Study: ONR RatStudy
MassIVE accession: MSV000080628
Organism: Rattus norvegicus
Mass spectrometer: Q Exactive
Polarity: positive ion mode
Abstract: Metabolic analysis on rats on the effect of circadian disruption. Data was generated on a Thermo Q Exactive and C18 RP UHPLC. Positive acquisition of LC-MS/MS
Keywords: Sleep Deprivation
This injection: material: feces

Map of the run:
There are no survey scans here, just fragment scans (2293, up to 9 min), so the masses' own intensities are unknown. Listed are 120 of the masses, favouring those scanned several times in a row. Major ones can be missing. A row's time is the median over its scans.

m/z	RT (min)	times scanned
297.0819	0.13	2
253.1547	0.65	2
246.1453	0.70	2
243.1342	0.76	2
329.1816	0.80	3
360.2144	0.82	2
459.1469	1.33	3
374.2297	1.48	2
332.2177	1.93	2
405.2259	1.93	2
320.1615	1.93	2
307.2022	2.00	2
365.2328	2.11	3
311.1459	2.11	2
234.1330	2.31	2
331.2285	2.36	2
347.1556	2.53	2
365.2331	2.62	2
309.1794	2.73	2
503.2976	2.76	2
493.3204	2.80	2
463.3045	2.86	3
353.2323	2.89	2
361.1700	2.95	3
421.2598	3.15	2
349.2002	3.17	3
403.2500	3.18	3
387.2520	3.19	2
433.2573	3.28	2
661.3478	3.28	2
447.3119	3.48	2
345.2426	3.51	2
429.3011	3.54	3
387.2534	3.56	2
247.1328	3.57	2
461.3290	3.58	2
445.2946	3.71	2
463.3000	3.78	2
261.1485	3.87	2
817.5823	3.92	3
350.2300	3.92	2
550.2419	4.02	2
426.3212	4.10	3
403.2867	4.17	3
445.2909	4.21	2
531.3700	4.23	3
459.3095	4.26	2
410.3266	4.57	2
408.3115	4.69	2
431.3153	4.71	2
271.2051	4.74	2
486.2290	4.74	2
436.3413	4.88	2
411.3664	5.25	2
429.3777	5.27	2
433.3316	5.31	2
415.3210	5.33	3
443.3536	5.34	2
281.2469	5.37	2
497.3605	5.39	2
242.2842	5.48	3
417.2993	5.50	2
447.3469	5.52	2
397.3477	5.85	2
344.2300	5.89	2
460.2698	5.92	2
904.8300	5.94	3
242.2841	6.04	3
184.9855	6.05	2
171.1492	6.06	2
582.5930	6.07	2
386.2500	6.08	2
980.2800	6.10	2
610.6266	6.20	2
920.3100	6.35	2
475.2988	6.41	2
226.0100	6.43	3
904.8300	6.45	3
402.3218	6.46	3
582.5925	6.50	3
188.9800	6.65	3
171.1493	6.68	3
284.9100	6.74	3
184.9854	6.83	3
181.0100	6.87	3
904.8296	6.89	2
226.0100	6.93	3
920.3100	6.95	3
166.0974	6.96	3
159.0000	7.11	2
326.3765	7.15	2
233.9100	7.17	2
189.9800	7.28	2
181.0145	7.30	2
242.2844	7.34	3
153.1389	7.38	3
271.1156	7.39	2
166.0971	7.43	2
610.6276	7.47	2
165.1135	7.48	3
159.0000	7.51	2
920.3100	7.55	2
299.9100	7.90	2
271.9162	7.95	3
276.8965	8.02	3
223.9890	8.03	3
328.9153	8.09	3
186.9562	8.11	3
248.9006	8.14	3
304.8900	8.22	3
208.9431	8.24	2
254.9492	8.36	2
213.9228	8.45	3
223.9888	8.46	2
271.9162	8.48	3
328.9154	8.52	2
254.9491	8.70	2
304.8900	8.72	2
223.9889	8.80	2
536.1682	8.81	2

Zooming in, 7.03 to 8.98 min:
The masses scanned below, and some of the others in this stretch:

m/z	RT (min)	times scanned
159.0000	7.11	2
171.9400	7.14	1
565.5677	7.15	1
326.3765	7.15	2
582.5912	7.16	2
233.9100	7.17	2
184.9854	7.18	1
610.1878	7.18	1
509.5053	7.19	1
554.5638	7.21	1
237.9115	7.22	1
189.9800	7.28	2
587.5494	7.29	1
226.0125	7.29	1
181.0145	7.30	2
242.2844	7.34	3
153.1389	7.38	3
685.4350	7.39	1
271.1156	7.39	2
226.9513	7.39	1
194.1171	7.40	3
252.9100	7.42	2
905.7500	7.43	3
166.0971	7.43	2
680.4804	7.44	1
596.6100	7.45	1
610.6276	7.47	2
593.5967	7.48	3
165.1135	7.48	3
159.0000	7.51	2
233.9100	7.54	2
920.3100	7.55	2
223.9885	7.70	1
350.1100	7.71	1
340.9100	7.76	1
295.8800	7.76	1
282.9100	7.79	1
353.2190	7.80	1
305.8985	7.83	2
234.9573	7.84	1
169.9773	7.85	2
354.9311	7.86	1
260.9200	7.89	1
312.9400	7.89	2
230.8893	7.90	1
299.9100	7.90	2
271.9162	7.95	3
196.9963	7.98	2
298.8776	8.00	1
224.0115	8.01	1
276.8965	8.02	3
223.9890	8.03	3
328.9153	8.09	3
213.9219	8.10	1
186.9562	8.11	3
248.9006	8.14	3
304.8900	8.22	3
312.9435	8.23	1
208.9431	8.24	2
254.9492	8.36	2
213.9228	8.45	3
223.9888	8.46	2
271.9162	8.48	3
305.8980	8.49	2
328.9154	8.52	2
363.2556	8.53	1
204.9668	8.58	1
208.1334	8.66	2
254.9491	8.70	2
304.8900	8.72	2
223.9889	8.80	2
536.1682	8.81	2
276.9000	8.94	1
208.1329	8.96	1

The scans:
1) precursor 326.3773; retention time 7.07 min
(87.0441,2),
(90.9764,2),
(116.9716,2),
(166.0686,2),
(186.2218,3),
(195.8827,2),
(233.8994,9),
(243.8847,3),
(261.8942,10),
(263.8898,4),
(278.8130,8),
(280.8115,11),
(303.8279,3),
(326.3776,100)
Tentative composition C22H48N+. This spectrum alone may not be enough to confirm it.

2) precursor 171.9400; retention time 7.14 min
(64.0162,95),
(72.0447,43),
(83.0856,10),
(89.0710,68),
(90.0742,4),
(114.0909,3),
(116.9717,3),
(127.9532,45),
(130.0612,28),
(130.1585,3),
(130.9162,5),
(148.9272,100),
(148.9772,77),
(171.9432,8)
No confident formula. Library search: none.

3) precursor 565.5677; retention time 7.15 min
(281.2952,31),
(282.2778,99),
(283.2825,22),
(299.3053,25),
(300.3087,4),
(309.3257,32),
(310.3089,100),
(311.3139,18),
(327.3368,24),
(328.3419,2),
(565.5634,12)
[M+H]+ of C36H72N2O2; probably N-[2-(hexadecanoylamino)ethyl]octadecanamide, CCCCCCCCCCCCCCCCCC(=O)NCCNC(=O)CCCCCCCCCCCCCCC or a near isomer. Estimated probability 0.73. Likely class: Fatty Acyls.
Annotated peaks: 565.5634 precursor | 327.3368 C20H43N2O+ | 310.3089 C20H40NO+ | 309.3257 C20H41N2+ | 299.3053 C18H39N2O+ | 282.2778 C18H36NO+ | 281.2952 C18H37N2+

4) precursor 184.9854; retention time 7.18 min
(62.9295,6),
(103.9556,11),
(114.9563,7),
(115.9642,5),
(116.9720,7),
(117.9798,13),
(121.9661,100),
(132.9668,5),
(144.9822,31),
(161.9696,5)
Reads as inorganic or metal-containing ion. Estimated probability 0.80.

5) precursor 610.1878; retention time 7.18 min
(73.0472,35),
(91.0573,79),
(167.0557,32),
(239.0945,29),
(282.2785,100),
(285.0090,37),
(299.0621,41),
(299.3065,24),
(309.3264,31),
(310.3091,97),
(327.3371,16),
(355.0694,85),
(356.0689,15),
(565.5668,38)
Reads as siloxane background ion. Estimated probability 0.95.

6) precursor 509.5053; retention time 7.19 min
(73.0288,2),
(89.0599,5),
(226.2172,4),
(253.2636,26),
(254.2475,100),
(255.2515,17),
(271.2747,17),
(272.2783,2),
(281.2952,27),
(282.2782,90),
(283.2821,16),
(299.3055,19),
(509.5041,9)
Ion C32H65N2O2+, likely [M+H]+ of C32H64N2O2; structure open. Estimated probability 0.94. Likely class: Fatty Acyls.
Annotated peaks: 509.5041 precursor | 299.3055 C18H39N2O+ | 282.2782 C18H36NO+ | 281.2952 C18H37N2+ | 271.2747 C16H35N2O+ | 254.2475 C16H32NO+ | 253.2636 C16H33N2+ | 226.2172 C14H28NO+
Ranked candidates for C32H64N2O2 [M+H]+: N-[2-(tetradecanoylamino)ethyl]hexadecanamide, CCCCCCCCCCCCCCCC(=O)NCCNC(=O)CCCCCCCCCCCCC, p=50% | other, p=50%

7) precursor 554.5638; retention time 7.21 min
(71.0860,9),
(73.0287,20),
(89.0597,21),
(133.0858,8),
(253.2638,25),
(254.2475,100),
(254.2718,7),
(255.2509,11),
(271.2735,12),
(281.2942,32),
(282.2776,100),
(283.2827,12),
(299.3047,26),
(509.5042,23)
Tentative composition C34H72N3O2+. Another ion of the same compound would help confirm this. Estimated probability 0.61.
Annotated peaks: 509.5042 C32H65N2O2+ loss of C2H7N | 299.3047 C18H39N2O+ | 282.2776 C18H36NO+ | 281.2942 C18H37N2+ | 271.2735 C16H35N2O+ | 254.2475 C16H32NO+ | 253.2638 C16H33N2+ | 73.0287 C3H5O2+ | 71.0860 C5H11+

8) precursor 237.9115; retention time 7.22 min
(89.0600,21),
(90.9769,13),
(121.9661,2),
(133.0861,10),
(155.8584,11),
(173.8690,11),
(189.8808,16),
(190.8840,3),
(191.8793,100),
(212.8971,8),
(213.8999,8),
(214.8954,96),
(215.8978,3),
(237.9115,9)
Reads as inorganic or metal-containing ion. Estimated probability 0.80.

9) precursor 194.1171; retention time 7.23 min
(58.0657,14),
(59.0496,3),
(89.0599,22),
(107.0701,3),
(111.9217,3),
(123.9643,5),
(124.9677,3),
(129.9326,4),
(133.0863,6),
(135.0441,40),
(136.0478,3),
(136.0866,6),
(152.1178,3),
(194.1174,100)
Composition C11H16NO2+; not identified further. Estimated probability 1.00.
Annotated peaks: 194.1174 precursor | 135.0441 C8H7O2+ loss of C3H9N | 59.0496 C3H7O+ | 58.0657 C3H8N+
Ranked candidates for C11H16NO2 [M]+: (4-carboxyphenyl)methyl-trimethylazanium, C[N+](C)(C)Cc1ccc(C(=O)O)cc1, p=41% | other, p=59%

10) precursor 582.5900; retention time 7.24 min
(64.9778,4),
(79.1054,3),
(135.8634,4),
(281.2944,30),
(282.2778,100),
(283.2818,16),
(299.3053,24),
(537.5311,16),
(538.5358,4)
[M+NH4]+ of C36H72N2O2; probably N-[2-(hexadecanoylamino)ethyl]octadecanamide, CCCCCCCCCCCCCCCCCC(=O)NCCNC(=O)CCCCCCCCCCCCCCC or a near isomer. Estimated probability 0.71.
Annotated peaks: 299.3053 C18H39N2O+ | 282.2778 C18H36NO+ | 281.2944 C18H37N2+

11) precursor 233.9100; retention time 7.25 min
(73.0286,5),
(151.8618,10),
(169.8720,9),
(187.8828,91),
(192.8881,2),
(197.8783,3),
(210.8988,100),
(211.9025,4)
Reads as inorganic or metal-containing ion. Estimated probability 0.80.

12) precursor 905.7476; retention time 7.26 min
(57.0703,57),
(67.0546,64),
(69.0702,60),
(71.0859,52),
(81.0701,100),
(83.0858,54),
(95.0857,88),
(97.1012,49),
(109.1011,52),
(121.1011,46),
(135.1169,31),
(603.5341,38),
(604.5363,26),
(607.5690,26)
Tentative composition C57H100NaO6+. What was isolated is the M+2 isotope of that ion. Estimated probability 0.52.

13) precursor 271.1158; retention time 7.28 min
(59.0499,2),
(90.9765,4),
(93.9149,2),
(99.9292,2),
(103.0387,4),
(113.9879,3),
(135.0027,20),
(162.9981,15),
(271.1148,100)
Tentative composition C11H20NaO6+. Another ion of the same compound would help confirm this.

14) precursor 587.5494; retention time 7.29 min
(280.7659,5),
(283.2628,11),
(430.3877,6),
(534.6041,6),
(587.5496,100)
Reads as inorganic or metal-containing ion. This scan alone may not settle the call. Estimated probability 0.78.

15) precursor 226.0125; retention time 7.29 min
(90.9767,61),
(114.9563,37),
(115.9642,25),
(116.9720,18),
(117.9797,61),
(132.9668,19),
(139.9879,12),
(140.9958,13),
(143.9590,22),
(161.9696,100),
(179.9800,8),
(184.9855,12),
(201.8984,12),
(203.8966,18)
Reads as inorganic or metal-containing ion. Estimated probability 0.80.

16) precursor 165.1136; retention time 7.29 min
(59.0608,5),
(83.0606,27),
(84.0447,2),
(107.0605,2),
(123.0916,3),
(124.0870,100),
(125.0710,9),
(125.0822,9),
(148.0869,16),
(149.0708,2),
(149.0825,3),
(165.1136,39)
Composition C8H13N4+; not identified further. Estimated probability 1.00.
Annotated peaks: 165.1136 precursor | 148.0869 C8H10N3+ loss of NH3 | 125.0822 C5H9N4+ loss of C3H4 | 124.0870 C6H10N3+ loss of C2H3N | 83.0606 C4H7N2+ loss of C4H6N2 | 59.0608 C2H7N2+

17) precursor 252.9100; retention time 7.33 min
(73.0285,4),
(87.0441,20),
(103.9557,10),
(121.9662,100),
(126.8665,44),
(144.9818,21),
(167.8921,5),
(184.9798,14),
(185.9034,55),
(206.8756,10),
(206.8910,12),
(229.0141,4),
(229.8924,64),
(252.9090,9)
Reads as inorganic or metal-containing ion. Estimated probability 0.80.

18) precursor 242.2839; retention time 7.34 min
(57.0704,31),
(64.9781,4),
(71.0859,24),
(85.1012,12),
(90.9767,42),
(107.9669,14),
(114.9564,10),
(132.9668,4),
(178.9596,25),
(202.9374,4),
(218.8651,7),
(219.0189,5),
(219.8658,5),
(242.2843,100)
Composition C16H36N+; not identified further.

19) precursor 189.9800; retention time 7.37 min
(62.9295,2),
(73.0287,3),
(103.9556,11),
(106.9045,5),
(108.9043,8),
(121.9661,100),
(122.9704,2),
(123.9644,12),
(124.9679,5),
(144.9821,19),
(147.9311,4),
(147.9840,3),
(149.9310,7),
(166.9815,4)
Reads as inorganic or metal-containing ion. Estimated probability 0.80.

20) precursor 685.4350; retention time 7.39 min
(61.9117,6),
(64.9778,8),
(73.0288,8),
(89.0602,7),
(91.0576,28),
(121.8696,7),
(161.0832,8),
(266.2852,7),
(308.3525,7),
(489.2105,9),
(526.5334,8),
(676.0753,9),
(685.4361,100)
Composition C42H63NaO4P+; not identified further. Another ion of the same compound would help confirm this.

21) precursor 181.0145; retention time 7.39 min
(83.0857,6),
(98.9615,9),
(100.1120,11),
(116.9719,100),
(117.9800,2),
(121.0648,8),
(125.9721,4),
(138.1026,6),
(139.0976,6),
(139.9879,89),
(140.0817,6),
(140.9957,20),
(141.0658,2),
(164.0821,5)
Probably not a sample metabolite as such: nickel adduct ion, NiC6H9N3+. Estimated probability 0.54.

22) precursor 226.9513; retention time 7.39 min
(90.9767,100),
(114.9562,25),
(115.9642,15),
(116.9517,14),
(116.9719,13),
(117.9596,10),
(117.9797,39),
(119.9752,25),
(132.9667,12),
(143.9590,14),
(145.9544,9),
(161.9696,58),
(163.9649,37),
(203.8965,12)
Reads as salt cluster ion. Estimated probability 0.80.

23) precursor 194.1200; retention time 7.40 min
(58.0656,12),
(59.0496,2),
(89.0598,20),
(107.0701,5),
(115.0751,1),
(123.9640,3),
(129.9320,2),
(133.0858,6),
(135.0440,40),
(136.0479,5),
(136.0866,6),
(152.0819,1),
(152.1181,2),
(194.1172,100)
Ion C11H16NO2+, likely [M+H]+ of C11H15NO2; structure open. Estimated probability 0.87.
Annotated peaks: 194.1172 precursor | 135.0440 C8H7O2+ loss of C3H9N | 58.0656 C3H8N+

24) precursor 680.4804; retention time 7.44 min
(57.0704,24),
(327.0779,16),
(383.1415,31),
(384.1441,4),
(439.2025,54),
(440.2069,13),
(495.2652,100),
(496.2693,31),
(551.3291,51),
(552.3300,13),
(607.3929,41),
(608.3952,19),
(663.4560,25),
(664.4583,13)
[M+NH4]+ of C42H63O4P, probably Tris(2,4-di-tert-butylphenyl)phosphate, CC(C)(C)c1ccc(OP(=O)(Oc2ccc(C(C)(C)C)cc2C(C)(C)C)Oc2ccc(C(C)(C)C)cc2C(C)(C)C)c(C(C)(C)C)c1. Estimated probability 0.86. Likely class: Organic phosphoric acids and derivatives.
Annotated peaks: 664.4583 C42H65O4P+• | 663.4560 C42H64O4P+ loss of NH3 | 607.3929 C38H56O4P+ loss of C4H11N | 551.3291 C34H48O4P+ | 495.2652 C30H40O4P+ | 439.2025 C26H32O4P+ | 383.1415 C22H24O4P+ | 327.0779 C18H16O4P+ | 57.0704 C4H9+ (*C(C)(C)C)
Ranked candidates for C42H63O4P [M+NH4]+: Tris(2,4-di-tert-butylphenyl)phosphate, CC(C)(C)c1ccc(OP(=O)(Oc2ccc(C(C)(C)C)cc2C(C)(C)C)Oc2ccc(C(C)(C)C)cc2C(C)(C)C)c(C(C)(C)C)c1, p=86% | other, p=14%

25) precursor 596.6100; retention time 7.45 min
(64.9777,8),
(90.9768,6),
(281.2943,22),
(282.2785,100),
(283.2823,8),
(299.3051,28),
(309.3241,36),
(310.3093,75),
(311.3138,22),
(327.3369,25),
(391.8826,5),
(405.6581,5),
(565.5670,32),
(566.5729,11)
Tentative composition C37H78N3O2+. Estimated probability 0.53.
Annotated peaks: 565.5670 C36H73N2O2+ loss of CH5N | 327.3369 C20H43N2O+ | 310.3093 C20H40NO+ | 299.3051 C18H39N2O+ | 282.2785 C18H36NO+ | 281.2943 C18H37N2+
Ranked candidates for C37H74N2O2 [M+NH4]+: N-[2-(heptadecanoylamino)ethyl]octadecanamide, CCCCCCCCCCCCCCCCCC(=O)NCCNC(=O)CCCCCCCCCCCCCCCC, p=50% | other, p=50%

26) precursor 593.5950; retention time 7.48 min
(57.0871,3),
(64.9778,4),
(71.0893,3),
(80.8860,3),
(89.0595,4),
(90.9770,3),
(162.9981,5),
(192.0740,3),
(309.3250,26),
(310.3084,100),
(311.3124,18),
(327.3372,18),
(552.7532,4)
[M+H]+ of C38H76N2O2; probably CCCCCCCCCCCCCCCCCC(=O)NCCNC(=O)CCCCCCCCCCCCCCCCC or a near isomer. Estimated probability 0.74. Likely class: Fatty Acyls.
Annotated peaks: 327.3372 C20H43N2O+ | 310.3084 C20H40NO+ | 309.3250 C20H41N2+

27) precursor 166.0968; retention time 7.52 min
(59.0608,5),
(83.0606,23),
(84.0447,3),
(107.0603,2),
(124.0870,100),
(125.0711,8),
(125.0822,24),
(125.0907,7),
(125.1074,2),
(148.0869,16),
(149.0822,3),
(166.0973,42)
Ion C8H12N3O+, likely [M+H]+ of C8H11N3O; structure open. Estimated probability 0.89.
Annotated peaks: 166.0973 precursor | 148.0869 C8H10N3+ loss of H2O | 125.0711 C6H9N2O+ loss of C2H3N | 124.0870 C6H10N3+ loss of C2H2O | 83.0606 C4H7N2+ loss of C4H5NO | 59.0608 C2H7N2+
Ranked candidates for C8H11N3O [M+H]+: N-(2,5-dimethylpyrimidin-4-yl)acetamide, CC(=O)Nc1nc(C)ncc1C (in silico), p=9% | CC(=O)Nc1cnc(C)nc1C (in silico), p=4% | CC(=O)Nc1nc(C)cnc1C (in silico), p=4% | other, p=83%

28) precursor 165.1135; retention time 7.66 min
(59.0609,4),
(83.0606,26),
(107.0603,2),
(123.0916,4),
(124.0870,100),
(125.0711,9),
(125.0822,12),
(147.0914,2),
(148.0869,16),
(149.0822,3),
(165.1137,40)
Composition C8H13N4+; not identified further. Estimated probability 1.00.
Annotated peaks: 165.1137 precursor | 148.0869 C8H10N3+ loss of NH3 | 125.0822 C5H9N4+ loss of C3H4 | 124.0870 C6H10N3+ loss of C2H3N | 83.0606 C4H7N2+ loss of C4H6N2

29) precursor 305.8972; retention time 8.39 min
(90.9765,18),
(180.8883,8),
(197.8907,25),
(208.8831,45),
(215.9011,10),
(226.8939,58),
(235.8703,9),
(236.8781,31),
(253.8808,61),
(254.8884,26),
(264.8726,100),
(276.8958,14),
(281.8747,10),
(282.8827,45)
Reads as inorganic or metal-containing ion. Estimated probability 0.80.

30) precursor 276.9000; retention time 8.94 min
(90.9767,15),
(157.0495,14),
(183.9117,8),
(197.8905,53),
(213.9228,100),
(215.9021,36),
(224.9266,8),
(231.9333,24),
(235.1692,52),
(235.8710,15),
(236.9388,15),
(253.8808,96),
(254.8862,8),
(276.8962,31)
Reads as inorganic or metal-containing ion. Estimated probability 0.80.

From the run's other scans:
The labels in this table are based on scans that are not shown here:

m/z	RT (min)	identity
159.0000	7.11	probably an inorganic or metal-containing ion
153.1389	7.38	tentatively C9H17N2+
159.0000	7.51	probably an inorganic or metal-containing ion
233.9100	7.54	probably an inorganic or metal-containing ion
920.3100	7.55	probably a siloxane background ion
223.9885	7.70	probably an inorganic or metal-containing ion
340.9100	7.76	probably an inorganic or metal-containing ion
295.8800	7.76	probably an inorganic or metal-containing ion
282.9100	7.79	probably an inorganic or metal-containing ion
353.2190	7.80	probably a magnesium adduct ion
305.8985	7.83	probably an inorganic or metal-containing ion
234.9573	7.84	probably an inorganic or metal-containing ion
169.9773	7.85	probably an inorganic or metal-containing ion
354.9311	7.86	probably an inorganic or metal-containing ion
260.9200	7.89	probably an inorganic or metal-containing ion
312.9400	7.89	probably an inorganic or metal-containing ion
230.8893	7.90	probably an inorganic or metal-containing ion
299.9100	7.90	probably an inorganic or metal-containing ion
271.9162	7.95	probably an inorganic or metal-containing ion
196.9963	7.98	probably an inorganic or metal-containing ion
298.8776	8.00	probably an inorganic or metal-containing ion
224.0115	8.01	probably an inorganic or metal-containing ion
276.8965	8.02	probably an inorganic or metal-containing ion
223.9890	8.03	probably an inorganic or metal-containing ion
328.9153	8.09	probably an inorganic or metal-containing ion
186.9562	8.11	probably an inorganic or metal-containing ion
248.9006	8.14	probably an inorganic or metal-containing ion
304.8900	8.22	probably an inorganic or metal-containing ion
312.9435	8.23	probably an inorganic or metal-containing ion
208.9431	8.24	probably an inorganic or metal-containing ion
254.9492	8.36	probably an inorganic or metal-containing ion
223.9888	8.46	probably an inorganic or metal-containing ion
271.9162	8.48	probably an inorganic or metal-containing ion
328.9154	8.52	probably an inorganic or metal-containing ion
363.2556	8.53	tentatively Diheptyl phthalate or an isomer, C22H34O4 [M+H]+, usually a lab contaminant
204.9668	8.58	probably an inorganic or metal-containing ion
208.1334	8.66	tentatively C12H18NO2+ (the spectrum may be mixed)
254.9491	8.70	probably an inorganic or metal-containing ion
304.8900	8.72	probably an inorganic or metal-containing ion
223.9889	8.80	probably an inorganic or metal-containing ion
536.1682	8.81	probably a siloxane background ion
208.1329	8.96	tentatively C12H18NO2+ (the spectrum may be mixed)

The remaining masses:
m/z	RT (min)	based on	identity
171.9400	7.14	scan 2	not assigned
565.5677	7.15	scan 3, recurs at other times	likely N-[2-(hexadecanoylamino)ethyl]octadecanamide or an isomer, C36H72N2O2 [M+H]+, usually a lab contaminant (perhaps background, or a peak's tail)
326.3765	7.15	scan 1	tentatively C22H48N+
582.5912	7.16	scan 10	likely N-[2-(hexadecanoylamino)ethyl]octadecanamide or an isomer, C36H72N2O2 [M+NH4]+, usually a lab contaminant
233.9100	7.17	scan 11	probably an inorganic or metal-containing ion
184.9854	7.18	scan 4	probably an inorganic or metal-containing ion
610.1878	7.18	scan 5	probably a siloxane background ion
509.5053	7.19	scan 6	probably C32H64N2O2 [M+H]+
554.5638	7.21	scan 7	tentatively C34H72N3O2+
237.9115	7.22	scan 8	probably an inorganic or metal-containing ion
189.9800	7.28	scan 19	probably an inorganic or metal-containing ion
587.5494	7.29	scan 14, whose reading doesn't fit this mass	not assigned
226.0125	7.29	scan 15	probably an inorganic or metal-containing ion
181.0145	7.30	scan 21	probably a nickel adduct ion
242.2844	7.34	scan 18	probably C16H36N+
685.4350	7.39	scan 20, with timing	probably [M+Na]+ of the molecule that gives 680.4804 (likely Tris(2,4-di-tert-butylphenyl)phosphate), usually a lab contaminant
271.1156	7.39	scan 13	tentatively C11H20NaO6+
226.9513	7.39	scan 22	probably a salt cluster ion
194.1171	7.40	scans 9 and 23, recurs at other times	probably C11H15NO2 [M+H]+ (perhaps background, or a peak's tail)
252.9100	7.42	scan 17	probably an inorganic or metal-containing ion
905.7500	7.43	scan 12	perhaps an isotope peak of C57H100NaO6+
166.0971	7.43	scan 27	probably C8H11N3O [M+H]+
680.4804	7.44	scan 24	likely Tris(2,4-di-tert-butylphenyl)phosphate, C42H63O4P [M+NH4]+, usually a lab contaminant
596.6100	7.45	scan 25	tentatively C37H78N3O2+
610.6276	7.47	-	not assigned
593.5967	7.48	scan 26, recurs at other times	likely CCCCCCCCCCCCCCCCCC(=O)NCCNC(=O)CCCCCCCCCCCCCCCCC or an isomer, C38H76N2O2 [M+H]+, usually a lab contaminant (perhaps background, or a peak's tail)
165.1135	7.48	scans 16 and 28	C8H13N4+
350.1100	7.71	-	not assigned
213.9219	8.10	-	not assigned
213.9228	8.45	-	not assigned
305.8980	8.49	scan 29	probably an inorganic or metal-containing ion
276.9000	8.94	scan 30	probably an inorganic or metal-containing ion

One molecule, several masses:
- At 7.44 min, 2 masses probably come from one molecule, likely Tris(2,4-di-tert-butylphenyl)phosphate (C42H63O4P), usually a lab contaminant: 680.4804 [M+NH4]+ and 685.4350 [M+Na]+.